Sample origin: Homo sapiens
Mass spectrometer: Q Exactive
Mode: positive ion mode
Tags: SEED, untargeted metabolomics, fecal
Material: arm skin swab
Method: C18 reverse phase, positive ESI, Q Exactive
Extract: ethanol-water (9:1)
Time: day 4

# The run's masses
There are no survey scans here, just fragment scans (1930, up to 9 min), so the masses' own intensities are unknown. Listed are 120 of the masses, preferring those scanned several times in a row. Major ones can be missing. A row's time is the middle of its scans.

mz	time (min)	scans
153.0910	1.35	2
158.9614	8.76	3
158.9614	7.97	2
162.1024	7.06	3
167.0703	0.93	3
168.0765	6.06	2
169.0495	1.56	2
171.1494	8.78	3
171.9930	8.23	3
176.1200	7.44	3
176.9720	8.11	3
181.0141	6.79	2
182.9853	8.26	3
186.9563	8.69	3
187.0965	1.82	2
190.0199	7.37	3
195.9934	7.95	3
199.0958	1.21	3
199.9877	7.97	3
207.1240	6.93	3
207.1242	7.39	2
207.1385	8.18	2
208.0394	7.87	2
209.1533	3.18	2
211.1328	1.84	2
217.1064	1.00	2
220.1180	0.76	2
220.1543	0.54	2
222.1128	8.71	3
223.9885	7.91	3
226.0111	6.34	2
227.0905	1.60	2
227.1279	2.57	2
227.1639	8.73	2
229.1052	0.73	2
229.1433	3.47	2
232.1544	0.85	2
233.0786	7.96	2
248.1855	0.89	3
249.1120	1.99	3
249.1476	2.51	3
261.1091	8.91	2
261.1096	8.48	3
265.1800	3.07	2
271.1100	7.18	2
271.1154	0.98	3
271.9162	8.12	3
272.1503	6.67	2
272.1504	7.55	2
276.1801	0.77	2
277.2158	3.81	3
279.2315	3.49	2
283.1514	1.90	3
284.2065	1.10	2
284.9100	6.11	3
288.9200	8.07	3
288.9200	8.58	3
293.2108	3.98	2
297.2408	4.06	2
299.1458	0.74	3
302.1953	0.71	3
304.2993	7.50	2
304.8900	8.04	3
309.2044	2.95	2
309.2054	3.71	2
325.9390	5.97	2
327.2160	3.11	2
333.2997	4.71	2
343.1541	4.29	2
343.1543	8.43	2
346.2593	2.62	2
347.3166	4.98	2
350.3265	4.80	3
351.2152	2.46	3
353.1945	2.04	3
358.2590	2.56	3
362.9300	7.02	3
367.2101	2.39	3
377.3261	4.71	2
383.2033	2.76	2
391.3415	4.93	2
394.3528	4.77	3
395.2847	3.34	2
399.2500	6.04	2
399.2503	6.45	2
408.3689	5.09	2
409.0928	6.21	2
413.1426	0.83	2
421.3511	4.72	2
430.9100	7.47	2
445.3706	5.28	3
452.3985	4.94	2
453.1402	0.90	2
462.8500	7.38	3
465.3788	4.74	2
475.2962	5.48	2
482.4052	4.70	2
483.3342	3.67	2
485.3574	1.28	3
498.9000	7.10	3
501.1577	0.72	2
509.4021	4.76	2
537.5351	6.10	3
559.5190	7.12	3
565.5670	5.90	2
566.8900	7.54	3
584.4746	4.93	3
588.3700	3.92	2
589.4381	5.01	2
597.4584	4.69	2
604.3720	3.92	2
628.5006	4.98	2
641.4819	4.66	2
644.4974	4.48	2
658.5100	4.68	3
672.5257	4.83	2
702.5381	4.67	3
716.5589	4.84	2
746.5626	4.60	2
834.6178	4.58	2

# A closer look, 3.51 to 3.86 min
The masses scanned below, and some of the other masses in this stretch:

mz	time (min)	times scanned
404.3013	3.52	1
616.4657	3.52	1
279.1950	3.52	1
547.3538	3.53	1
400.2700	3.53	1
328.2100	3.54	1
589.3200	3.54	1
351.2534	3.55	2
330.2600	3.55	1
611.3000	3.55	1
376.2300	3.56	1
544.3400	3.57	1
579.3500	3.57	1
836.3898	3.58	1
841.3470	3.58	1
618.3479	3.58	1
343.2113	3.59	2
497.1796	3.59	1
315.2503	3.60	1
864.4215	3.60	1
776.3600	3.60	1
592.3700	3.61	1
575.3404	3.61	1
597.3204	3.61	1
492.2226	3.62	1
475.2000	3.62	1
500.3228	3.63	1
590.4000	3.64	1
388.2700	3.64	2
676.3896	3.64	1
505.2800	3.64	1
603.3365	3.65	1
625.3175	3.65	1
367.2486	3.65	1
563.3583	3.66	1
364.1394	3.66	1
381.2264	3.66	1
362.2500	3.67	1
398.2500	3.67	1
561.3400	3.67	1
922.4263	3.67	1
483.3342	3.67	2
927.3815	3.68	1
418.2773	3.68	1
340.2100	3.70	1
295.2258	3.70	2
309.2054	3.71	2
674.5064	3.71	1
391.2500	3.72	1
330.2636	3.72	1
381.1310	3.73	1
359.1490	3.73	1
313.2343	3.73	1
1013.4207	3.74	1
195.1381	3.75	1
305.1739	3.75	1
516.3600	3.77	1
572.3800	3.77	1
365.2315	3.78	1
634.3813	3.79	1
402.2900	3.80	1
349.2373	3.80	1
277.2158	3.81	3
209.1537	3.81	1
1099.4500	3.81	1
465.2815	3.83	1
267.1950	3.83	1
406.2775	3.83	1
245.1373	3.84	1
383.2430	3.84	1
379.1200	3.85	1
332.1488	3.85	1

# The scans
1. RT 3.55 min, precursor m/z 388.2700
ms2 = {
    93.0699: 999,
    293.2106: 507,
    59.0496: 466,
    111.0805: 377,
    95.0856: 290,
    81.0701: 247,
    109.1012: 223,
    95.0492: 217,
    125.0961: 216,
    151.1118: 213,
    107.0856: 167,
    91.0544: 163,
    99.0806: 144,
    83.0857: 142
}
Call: C20H38NO6+; most likely C20H34O6 as [M+NH4]+. No structure assigned.
Peaks: 59.0496 C3H7O+; 81.0701 C6H9+; 83.0857 C6H11+; 91.0544 C7H7+; 93.0699 C7H9+; 95.0492 C6H7O+; 95.0856 C7H11+; 99.0806 C6H11O+; 107.0856 C8H11+; 109.1012 C8H13+; 111.0805 C7H11O+; 151.1118 C10H15O+; 293.2106 C18H29O3+

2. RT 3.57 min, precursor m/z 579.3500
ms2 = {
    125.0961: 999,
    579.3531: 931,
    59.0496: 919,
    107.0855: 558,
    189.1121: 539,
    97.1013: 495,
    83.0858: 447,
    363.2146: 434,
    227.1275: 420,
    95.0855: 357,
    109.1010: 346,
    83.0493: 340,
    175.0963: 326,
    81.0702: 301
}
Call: Best ion formula, uncertain: C32H51O9+. This scan alone may not settle the call.
Peaks: 59.0496 C3H7O+; 81.0702 C6H9+; 83.0493 C5H7O+; 83.0858 C6H11+; 95.0855 C7H11+; 97.1013 C7H13+; 107.0855 C8H11+; 109.1010 C8H13+; 175.0963 C8H15O4+; 189.1121 C9H17O4+; 227.1275 C12H19O4+; 363.2146 C21H31O5+; 579.3531 precursor

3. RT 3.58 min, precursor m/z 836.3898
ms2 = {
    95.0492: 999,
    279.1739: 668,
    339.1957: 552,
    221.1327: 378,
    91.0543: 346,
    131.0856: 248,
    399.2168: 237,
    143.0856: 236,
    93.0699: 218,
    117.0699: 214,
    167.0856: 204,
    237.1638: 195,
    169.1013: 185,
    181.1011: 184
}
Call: By mass alone: 169.1013 C13H13+, 143.0856 C11H11+, 131.0856 C10H11+, 117.0699 C9H9+, 93.0699 C7H9+, 91.0543 C7H7+.

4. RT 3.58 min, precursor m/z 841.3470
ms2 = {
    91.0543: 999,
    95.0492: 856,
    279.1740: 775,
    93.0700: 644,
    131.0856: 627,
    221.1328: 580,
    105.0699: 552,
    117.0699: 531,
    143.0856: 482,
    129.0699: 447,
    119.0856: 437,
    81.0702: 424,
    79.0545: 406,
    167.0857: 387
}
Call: By mass alone: 143.0856 C11H11+, 131.0856 C10H11+, 129.0699 C10H9+, 119.0856 C9H11+, 117.0699 C9H9+, 105.0699 C8H9+, 93.0700 C7H9+, 91.0543 C7H7+, 81.0702 C6H9+, 79.0545 C6H7+.

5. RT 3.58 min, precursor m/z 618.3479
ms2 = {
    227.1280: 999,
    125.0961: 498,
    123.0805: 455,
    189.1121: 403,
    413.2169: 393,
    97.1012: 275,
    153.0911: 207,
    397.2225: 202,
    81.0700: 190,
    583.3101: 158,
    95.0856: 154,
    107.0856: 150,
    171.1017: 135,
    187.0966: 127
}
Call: Neutral losses: H2O + NH3 to 583.3101. By mass alone: 107.0856 C8H11+, 97.1012 C7H13+, 95.0856 C7H11+, 81.0700 C6H9+. Candidate ion formulas, none certain: C30H52NO12+, score 0.23.

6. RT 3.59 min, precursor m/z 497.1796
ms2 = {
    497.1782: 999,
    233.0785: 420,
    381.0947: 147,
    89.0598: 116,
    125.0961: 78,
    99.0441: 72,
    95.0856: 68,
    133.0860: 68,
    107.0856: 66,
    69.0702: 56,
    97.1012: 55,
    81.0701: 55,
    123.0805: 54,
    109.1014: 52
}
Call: C25H30NaO9+; most likely C25H30O9 as [M+Na]+. No structure assigned. This scan alone may not settle the call.
Peaks: 69.0702 C5H9+; 81.0701 C6H9+; 89.0598 C4H9O2+; 95.0856 C7H11+; 97.1012 C7H13+; 99.0441 C5H7O2+; 107.0856 C8H11+; 109.1014 C8H13+; 133.0860 C6H13O3+; 233.0785 C11H14NaO4+; 381.0947 C19H18NaO7+; 497.1782 precursor

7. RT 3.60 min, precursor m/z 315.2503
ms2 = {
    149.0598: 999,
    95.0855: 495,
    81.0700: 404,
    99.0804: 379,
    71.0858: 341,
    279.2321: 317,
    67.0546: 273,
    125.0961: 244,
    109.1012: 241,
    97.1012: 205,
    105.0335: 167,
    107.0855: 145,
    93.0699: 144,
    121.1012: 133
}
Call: C18H35O4+; most likely C18H34O4 as [M+H]+. No structure assigned. Class: Fatty Acyls.
Peaks: 67.0546 C5H7+; 71.0858 C5H11+; 81.0700 C6H9+; 93.0699 C7H9+; 95.0855 C7H11+; 97.1012 C7H13+; 99.0804 C6H11O+; 105.0335 C7H5O+; 107.0855 C8H11+; 109.1012 C8H13+; 279.2321 C18H31O2+ loss of 2 H2O

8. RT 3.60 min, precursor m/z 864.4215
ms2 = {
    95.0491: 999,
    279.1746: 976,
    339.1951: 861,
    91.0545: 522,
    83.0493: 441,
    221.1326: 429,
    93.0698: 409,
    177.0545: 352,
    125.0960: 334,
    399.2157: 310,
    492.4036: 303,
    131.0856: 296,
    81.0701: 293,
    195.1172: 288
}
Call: By mass alone: 131.0856 C10H11+, 93.0698 C7H9+, 91.0545 C7H7+, 81.0701 C6H9+.

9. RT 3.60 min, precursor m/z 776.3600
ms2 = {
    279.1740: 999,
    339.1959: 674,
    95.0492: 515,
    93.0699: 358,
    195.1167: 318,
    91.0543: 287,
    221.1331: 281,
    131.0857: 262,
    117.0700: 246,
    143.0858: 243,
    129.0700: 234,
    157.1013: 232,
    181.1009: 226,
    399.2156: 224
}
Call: By mass alone: 157.1013 C12H13+, 143.0858 C11H11+, 131.0857 C10H11+, 129.0700 C10H9+, 117.0700 C9H9+, 93.0699 C7H9+, 91.0543 C7H7+.

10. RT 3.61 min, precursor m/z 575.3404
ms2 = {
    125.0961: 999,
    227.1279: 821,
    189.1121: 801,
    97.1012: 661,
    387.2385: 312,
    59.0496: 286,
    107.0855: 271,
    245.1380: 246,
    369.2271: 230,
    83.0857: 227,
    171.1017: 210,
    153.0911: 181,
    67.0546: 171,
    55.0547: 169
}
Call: Best ion formula, uncertain: C29H51O11+.
Peaks: 55.0547 C4H7+; 59.0496 C3H7O+; 67.0546 C5H7+; 83.0857 C6H11+; 97.1012 C7H13+; 107.0855 C8H11+; 153.0911 C9H13O2+; 171.1017 C9H15O3+; 189.1121 C9H17O4+; 227.1279 C12H19O4+; 245.1380 C12H21O5+; 369.2271 C20H33O6+; 387.2385 C20H35O7+

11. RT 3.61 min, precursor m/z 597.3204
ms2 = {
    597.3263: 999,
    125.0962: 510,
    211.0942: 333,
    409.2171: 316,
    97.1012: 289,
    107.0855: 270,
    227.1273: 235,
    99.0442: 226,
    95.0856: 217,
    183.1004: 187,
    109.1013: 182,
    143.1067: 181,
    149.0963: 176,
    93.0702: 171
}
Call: C29H50NaO11+; most likely C29H50O11 as [M+Na]+. No structure assigned. This scan alone may not settle the call.
Peaks: 93.0702 C7H9+; 95.0856 C7H11+; 97.1012 C7H13+; 99.0442 C5H7O2+; 107.0855 C8H11+; 109.1013 C8H13+; 143.1067 C8H15O2+; 149.0963 C10H13O+; 211.0942 C9H16NaO4+; 227.1273 C12H19O4+; 409.2171 C20H34NaO7+; 597.3263 precursor

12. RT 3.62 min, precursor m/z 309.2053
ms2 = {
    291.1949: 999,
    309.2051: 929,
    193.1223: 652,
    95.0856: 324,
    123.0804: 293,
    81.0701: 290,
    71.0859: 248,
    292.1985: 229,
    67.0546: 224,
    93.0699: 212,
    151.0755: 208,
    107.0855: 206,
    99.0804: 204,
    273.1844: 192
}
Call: A weak lead: FA 18:4;O2, C18H28O4, [M+H]+.
Peaks: 67.0546 C5H7+; 71.0859 C5H11+; 81.0701 C6H9+; 93.0699 C7H9+; 95.0856 C7H11+; 99.0804 C6H11O+; 107.0855 C8H11+; 151.0755 C9H11O2+; 193.1223 C12H17O2+; 273.1844 C18H25O2+ loss of 2 H2O; 291.1949 C18H27O3+ loss of H2O; 309.2051 precursor

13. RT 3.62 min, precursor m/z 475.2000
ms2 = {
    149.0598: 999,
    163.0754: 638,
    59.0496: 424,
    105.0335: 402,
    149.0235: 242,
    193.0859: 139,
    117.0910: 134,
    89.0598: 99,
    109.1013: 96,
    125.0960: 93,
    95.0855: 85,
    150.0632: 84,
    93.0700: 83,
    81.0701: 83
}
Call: Appears at about the same time as scan 6, and together they fit one molecule, C25H30O9, as [M+Na]+ there and [M+H]+ here. [M+H]+ of C25H30O9; a weak lead is O=C(OCCOCCOCCOCCOCCOC(=O)c1ccccc1)C(=O)c1ccccc1 or something close to it.
Possible structures for C25H30O9 [M+H]+ (probability): O=C(OCCOCCOCCOCCOCCOC(=O)c1ccccc1)C(=O)c1ccccc1 (0.16); not listed (0.84)
Peaks: 59.0496 C3H7O+; 81.0701 C6H9+; 89.0598 C4H9O2+; 93.0700 C7H9+; 95.0855 C7H11+; 105.0335 C7H5O+; 109.1013 C8H13+; 117.0910 C6H13O2+; 149.0235 C8H5O3+; 149.0598 C9H9O2+; 163.0754 C10H11O2+; 193.0859 C11H13O3+

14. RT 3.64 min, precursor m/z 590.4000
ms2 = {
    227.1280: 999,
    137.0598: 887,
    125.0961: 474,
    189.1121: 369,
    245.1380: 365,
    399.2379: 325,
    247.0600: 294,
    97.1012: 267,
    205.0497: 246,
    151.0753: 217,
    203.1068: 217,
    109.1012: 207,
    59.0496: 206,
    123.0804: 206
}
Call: By mass alone: 109.1012 C8H13+, 97.1012 C7H13+, 59.0496 C3H7O+.

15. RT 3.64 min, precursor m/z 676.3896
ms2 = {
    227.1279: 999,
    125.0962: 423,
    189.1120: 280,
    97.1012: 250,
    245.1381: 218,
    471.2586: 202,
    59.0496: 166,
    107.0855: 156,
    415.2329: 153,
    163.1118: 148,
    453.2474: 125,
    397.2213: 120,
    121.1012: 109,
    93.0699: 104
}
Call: By mass alone: 107.0855 C8H11+, 97.1012 C7H13+, 93.0699 C7H9+, 59.0496 C3H7O+. Candidate ion formulas, none certain: C33H58NO13+, score 0.20.

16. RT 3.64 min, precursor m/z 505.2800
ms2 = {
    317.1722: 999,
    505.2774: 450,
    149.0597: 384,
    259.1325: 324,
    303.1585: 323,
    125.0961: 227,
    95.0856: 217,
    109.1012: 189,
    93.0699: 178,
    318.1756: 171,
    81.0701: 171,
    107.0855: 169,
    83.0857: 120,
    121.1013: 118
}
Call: C26H42NaO8+; most likely C26H42O8 as [M+Na]+. No structure assigned. This scan alone may not settle the call.
Peaks: 81.0701 C6H9+; 83.0857 C6H11+; 93.0699 C7H9+; 95.0856 C7H11+; 107.0855 C8H11+; 109.1012 C8H13+; 149.0597 C9H9O2+; 259.1325 C16H19O3+; 317.1722 C17H26NaO4+; 505.2774 precursor

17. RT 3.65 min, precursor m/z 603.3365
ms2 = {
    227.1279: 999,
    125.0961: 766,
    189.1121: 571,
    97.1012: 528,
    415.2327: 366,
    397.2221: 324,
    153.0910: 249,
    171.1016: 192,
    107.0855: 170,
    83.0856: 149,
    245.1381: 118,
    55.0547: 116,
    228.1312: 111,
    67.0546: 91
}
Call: Best ion formula, uncertain: C30H51O12+.
Peaks: 55.0547 C4H7+; 67.0546 C5H7+; 83.0856 C6H11+; 97.1012 C7H13+; 107.0855 C8H11+; 153.0910 C9H13O2+; 171.1016 C9H15O3+; 189.1121 C9H17O4+; 227.1279 C12H19O4+; 245.1381 C12H21O5+; 397.2221 C21H33O7+; 415.2327 C21H35O8+

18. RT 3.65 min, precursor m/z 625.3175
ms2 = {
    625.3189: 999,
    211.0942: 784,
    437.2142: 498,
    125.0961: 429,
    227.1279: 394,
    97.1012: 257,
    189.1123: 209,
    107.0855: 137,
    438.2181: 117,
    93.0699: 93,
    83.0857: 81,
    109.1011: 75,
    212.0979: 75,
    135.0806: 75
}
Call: Best ion formula, uncertain: C30H50NaO12+.
Peaks: 83.0857 C6H11+; 93.0699 C7H9+; 97.1012 C7H13+; 107.0855 C8H11+; 109.1011 C8H13+; 135.0806 C9H11O+; 189.1123 C9H17O4+; 211.0942 C9H16NaO4+; 227.1279 C12H19O4+; 625.3189 precursor

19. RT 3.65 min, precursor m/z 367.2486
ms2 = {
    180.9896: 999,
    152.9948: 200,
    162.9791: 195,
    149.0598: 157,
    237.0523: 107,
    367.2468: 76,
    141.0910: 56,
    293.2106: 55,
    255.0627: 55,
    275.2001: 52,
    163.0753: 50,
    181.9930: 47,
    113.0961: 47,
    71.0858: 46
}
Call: Best ion formula, uncertain: C21H35O5+. This scan alone may not settle the call. Some main peaks are unassigned, so the spectrum may be mixed.

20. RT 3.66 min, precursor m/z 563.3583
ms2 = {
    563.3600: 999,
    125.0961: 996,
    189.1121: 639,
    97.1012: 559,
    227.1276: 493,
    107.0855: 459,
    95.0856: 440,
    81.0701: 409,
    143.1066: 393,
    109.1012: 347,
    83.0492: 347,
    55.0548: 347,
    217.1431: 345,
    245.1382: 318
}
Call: Best ion formula, uncertain: C30H52NaO8+. This scan alone may not settle the call.
Peaks: 55.0548 C4H7+; 81.0701 C6H9+; 83.0492 C5H7O+; 95.0856 C7H11+; 97.1012 C7H13+; 107.0855 C8H11+; 109.1012 C8H13+; 143.1066 C8H15O2+; 189.1121 C9H17O4+; 217.1431 C11H21O4+; 227.1276 C12H19O4+; 245.1382 C12H21O5+; 563.3600 precursor

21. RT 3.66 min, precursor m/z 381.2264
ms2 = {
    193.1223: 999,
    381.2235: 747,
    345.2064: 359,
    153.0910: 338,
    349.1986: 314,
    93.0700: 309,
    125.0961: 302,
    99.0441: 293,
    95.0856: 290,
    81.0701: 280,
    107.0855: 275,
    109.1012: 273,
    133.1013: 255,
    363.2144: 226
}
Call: Best ion formula, uncertain: C19H34NaO6+. Another ion of the same compound would help confirm this.
Peaks: 81.0701 C6H9+; 93.0700 C7H9+; 95.0856 C7H11+; 99.0441 C5H7O2+; 107.0855 C8H11+; 109.1012 C8H13+; 133.1013 C10H13+; 153.0910 C9H13O2+; 193.1223 C12H17O2+; 349.1986 C18H30NaO5+ loss of CH4O; 363.2144 C19H32NaO5+ loss of H2O; 381.2235 precursor

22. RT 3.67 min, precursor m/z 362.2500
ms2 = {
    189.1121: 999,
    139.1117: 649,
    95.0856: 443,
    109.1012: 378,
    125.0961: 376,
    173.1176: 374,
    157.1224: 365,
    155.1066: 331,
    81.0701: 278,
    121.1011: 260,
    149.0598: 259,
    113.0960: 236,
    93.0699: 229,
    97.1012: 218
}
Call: By mass alone: 109.1012 C8H13+, 97.1012 C7H13+, 95.0856 C7H11+, 93.0699 C7H9+, 81.0701 C6H9+.

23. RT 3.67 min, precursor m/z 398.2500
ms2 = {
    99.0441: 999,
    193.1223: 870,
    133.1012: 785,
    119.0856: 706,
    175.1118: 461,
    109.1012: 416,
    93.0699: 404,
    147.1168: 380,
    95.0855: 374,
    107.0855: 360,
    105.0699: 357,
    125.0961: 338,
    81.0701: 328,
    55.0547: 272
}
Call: Best ion formula, uncertain: C19H37NNaO6+. Another ion of the same compound would help confirm this.
Peaks: 55.0547 C4H7+; 81.0701 C6H9+; 93.0699 C7H9+; 95.0855 C7H11+; 99.0441 C5H7O2+; 105.0699 C8H9+; 107.0855 C8H11+; 109.1012 C8H13+; 119.0856 C9H11+; 133.1012 C10H13+; 147.1168 C11H15+; 175.1118 C12H15O+; 193.1223 C12H17O2+

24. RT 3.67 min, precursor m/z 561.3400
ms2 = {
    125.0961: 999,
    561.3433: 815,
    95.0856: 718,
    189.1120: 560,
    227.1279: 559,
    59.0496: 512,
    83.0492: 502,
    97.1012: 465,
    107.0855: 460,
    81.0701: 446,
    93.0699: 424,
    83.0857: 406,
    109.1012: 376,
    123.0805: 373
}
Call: Best ion formula, uncertain: C30H50NaO8+. Another ion of the same compound would help confirm this.
Peaks: 59.0496 C3H7O+; 81.0701 C6H9+; 83.0492 C5H7O+; 83.0857 C6H11+; 93.0699 C7H9+; 95.0856 C7H11+; 97.1012 C7H13+; 107.0855 C8H11+; 109.1012 C8H13+; 189.1120 C9H17O4+; 227.1279 C12H19O4+; 561.3433 precursor

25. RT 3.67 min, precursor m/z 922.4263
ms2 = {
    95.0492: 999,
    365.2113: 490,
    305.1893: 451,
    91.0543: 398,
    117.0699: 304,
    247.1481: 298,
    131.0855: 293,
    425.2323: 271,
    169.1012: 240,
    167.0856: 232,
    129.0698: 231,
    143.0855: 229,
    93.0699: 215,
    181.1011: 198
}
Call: By mass alone: 169.1012 C13H13+, 143.0855 C11H11+, 131.0855 C10H11+, 129.0698 C10H9+, 117.0699 C9H9+, 93.0699 C7H9+, 91.0543 C7H7+.

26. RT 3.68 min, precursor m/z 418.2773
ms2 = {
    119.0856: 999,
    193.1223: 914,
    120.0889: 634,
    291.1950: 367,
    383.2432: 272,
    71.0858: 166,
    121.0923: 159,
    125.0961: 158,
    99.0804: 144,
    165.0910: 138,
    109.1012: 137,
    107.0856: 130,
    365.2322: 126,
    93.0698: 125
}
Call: C21H40NO7+; most likely C21H36O7 as [M+NH4]+. No structure assigned.
Peaks: 71.0858 C5H11+; 93.0698 C7H9+; 99.0804 C6H11O+; 107.0856 C8H11+; 109.1012 C8H13+; 119.0856 C9H11+; 165.0910 C10H13O2+; 193.1223 C12H17O2+; 291.1950 C18H27O3+; 365.2322 C21H33O5+ loss of 2 H2O + NH3; 383.2432 C21H35O6+ loss of H2O + NH3

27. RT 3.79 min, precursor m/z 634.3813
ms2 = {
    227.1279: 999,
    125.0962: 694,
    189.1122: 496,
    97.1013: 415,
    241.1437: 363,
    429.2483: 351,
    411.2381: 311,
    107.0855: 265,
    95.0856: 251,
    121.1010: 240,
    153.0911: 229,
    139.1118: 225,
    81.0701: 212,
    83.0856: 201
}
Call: Best ion formula, uncertain: C31H56NO12+.
Peaks: 81.0701 C6H9+; 83.0856 C6H11+; 95.0856 C7H11+; 97.1013 C7H13+; 107.0855 C8H11+; 139.1118 C9H15O+; 153.0911 C9H13O2+; 189.1122 C9H17O4+; 227.1279 C12H19O4+; 241.1437 C13H21O4+; 411.2381 C22H35O7+; 429.2483 C22H37O8+

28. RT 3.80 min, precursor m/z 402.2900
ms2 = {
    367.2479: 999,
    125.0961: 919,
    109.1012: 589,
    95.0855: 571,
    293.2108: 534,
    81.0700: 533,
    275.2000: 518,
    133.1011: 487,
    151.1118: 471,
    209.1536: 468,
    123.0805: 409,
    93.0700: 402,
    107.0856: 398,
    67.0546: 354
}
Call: By mass alone: 133.1011 C10H13+, 109.1012 C8H13+, 107.0856 C8H11+, 95.0855 C7H11+, 93.0700 C7H9+, 81.0700 C6H9+, 67.0546 C5H7+.

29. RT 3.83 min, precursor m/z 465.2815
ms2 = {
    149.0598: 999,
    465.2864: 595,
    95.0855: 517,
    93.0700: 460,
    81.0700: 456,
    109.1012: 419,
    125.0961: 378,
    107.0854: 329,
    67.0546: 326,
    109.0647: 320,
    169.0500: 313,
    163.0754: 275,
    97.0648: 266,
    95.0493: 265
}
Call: By mass alone: 109.1012 C8H13+, 107.0854 C8H11+, 95.0855 C7H11+, 93.0700 C7H9+, 81.0700 C6H9+, 67.0546 C5H7+. Candidate ion formulas, none certain: C26H41O7+, score 0.22.

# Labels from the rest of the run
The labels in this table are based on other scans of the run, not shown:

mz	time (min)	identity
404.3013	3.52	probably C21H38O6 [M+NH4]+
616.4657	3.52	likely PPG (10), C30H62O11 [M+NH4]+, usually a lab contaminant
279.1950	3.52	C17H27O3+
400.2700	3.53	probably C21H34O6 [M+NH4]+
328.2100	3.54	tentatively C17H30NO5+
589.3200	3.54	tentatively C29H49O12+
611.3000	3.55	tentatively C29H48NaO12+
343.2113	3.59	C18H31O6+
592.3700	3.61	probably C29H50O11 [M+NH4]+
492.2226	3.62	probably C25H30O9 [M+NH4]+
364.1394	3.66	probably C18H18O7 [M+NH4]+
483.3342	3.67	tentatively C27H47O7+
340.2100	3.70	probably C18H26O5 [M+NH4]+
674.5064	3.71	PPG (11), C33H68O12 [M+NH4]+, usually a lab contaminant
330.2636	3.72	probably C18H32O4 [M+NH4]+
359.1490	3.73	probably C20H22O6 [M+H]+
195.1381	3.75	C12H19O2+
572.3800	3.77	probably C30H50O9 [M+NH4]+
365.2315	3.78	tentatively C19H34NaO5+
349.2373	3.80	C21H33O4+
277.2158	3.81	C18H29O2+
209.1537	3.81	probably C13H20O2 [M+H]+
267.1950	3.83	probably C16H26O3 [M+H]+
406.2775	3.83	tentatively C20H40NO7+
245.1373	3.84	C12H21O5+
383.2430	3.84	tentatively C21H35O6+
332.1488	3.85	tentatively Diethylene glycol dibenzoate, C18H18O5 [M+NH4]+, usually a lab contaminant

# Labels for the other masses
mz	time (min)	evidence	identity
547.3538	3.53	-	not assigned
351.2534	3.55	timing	probably [M+H-2H2O]+ of the molecule that gives 404.3013 (C21H38O6)
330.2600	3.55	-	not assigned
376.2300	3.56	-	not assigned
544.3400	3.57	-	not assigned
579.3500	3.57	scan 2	tentatively C32H51O9+
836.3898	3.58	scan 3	not assigned
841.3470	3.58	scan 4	not assigned
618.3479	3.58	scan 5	not assigned
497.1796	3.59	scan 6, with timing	probably [M+Na]+ of the molecule that gives 475.2000 (C25H30O9), usually a lab contaminant
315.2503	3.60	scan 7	probably C18H34O4 [M+H]+
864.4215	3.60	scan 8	not assigned
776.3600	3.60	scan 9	not assigned
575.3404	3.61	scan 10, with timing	probably [M+H]+ of the molecule that gives 597.3204 (C29H50O11)
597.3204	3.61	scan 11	probably C29H50O11 [M+Na]+
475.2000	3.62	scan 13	tentatively O=C(OCCOCCOCCOCCOCCOC(=O)c1ccccc1)C(=O)c1ccccc1 or an isomer, C25H30O9 [M+H]+, usually a lab contaminant
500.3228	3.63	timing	probably [M+NH4]+ of the molecule that gives 505.2800 (C26H42O8)
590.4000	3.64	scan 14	not assigned
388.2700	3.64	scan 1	probably C20H34O6 [M+NH4]+
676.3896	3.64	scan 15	not assigned
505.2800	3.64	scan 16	probably C26H42O8 [M+Na]+
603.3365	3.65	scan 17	tentatively C30H51O12+
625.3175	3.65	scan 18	tentatively C30H50NaO12+
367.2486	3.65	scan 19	tentatively C21H35O5+ (the spectrum may be mixed)
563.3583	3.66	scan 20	tentatively C30H52NaO8+
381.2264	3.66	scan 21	tentatively C19H34NaO6+
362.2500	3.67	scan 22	not assigned
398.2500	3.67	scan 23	tentatively C19H37NNaO6+
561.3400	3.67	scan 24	tentatively C30H50NaO8+
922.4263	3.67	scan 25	not assigned
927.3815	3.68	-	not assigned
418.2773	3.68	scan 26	probably C21H36O7 [M+NH4]+
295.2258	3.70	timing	probably [M+H-H2O]+ of the molecule that gives 330.2636 (C18H32O4)
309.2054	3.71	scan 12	tentatively FA 18:4;O2, C18H28O4 [M+H]+
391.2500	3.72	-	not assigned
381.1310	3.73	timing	probably [M+Na]+ of the molecule that gives 359.1490 (C20H22O6)
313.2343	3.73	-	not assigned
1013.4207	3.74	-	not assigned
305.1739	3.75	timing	probably [M+H-H2O]+ of the molecule that gives 340.2100 (C18H26O5)
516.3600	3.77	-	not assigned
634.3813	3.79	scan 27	tentatively C31H56NO12+
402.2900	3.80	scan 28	not assigned
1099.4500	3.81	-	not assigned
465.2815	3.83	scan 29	not assigned
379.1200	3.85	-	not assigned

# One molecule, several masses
- At 3.52 min, 2 masses probably come from one molecule, C21H38O6: 404.3013 [M+NH4]+ and 351.2534 [M+H-2H2O]+.
- At 3.61 min, 2 masses probably come from one molecule, C29H50O11: 597.3204 [M+Na]+ and 575.3404 [M+H]+.
- At 3.62 min, 2 masses probably come from one molecule, tentatively O=C(OCCOCCOCCOCCOCCOC(=O)c1ccccc1)C(=O)c1ccccc1 or an isomer (C25H30O9), usually a lab contaminant: 475.2000 [M+H]+ and 497.1796 [M+Na]+.
- At 3.64 min, 2 masses probably come from one molecule, C26H42O8: 505.2800 [M+Na]+ and 500.3228 [M+NH4]+.
- At 3.70 min, 2 masses probably come from one molecule, C18H26O5: 340.2100 [M+NH4]+ and 305.1739 [M+H-H2O]+.
- At 3.72 min, 2 masses probably come from one molecule, C18H32O4: 330.2636 [M+NH4]+ and 295.2258 [M+H-H2O]+.
- At 3.73 min, 2 masses probably come from one molecule, C20H22O6: 359.1490 [M+H]+ and 381.1310 [M+Na]+.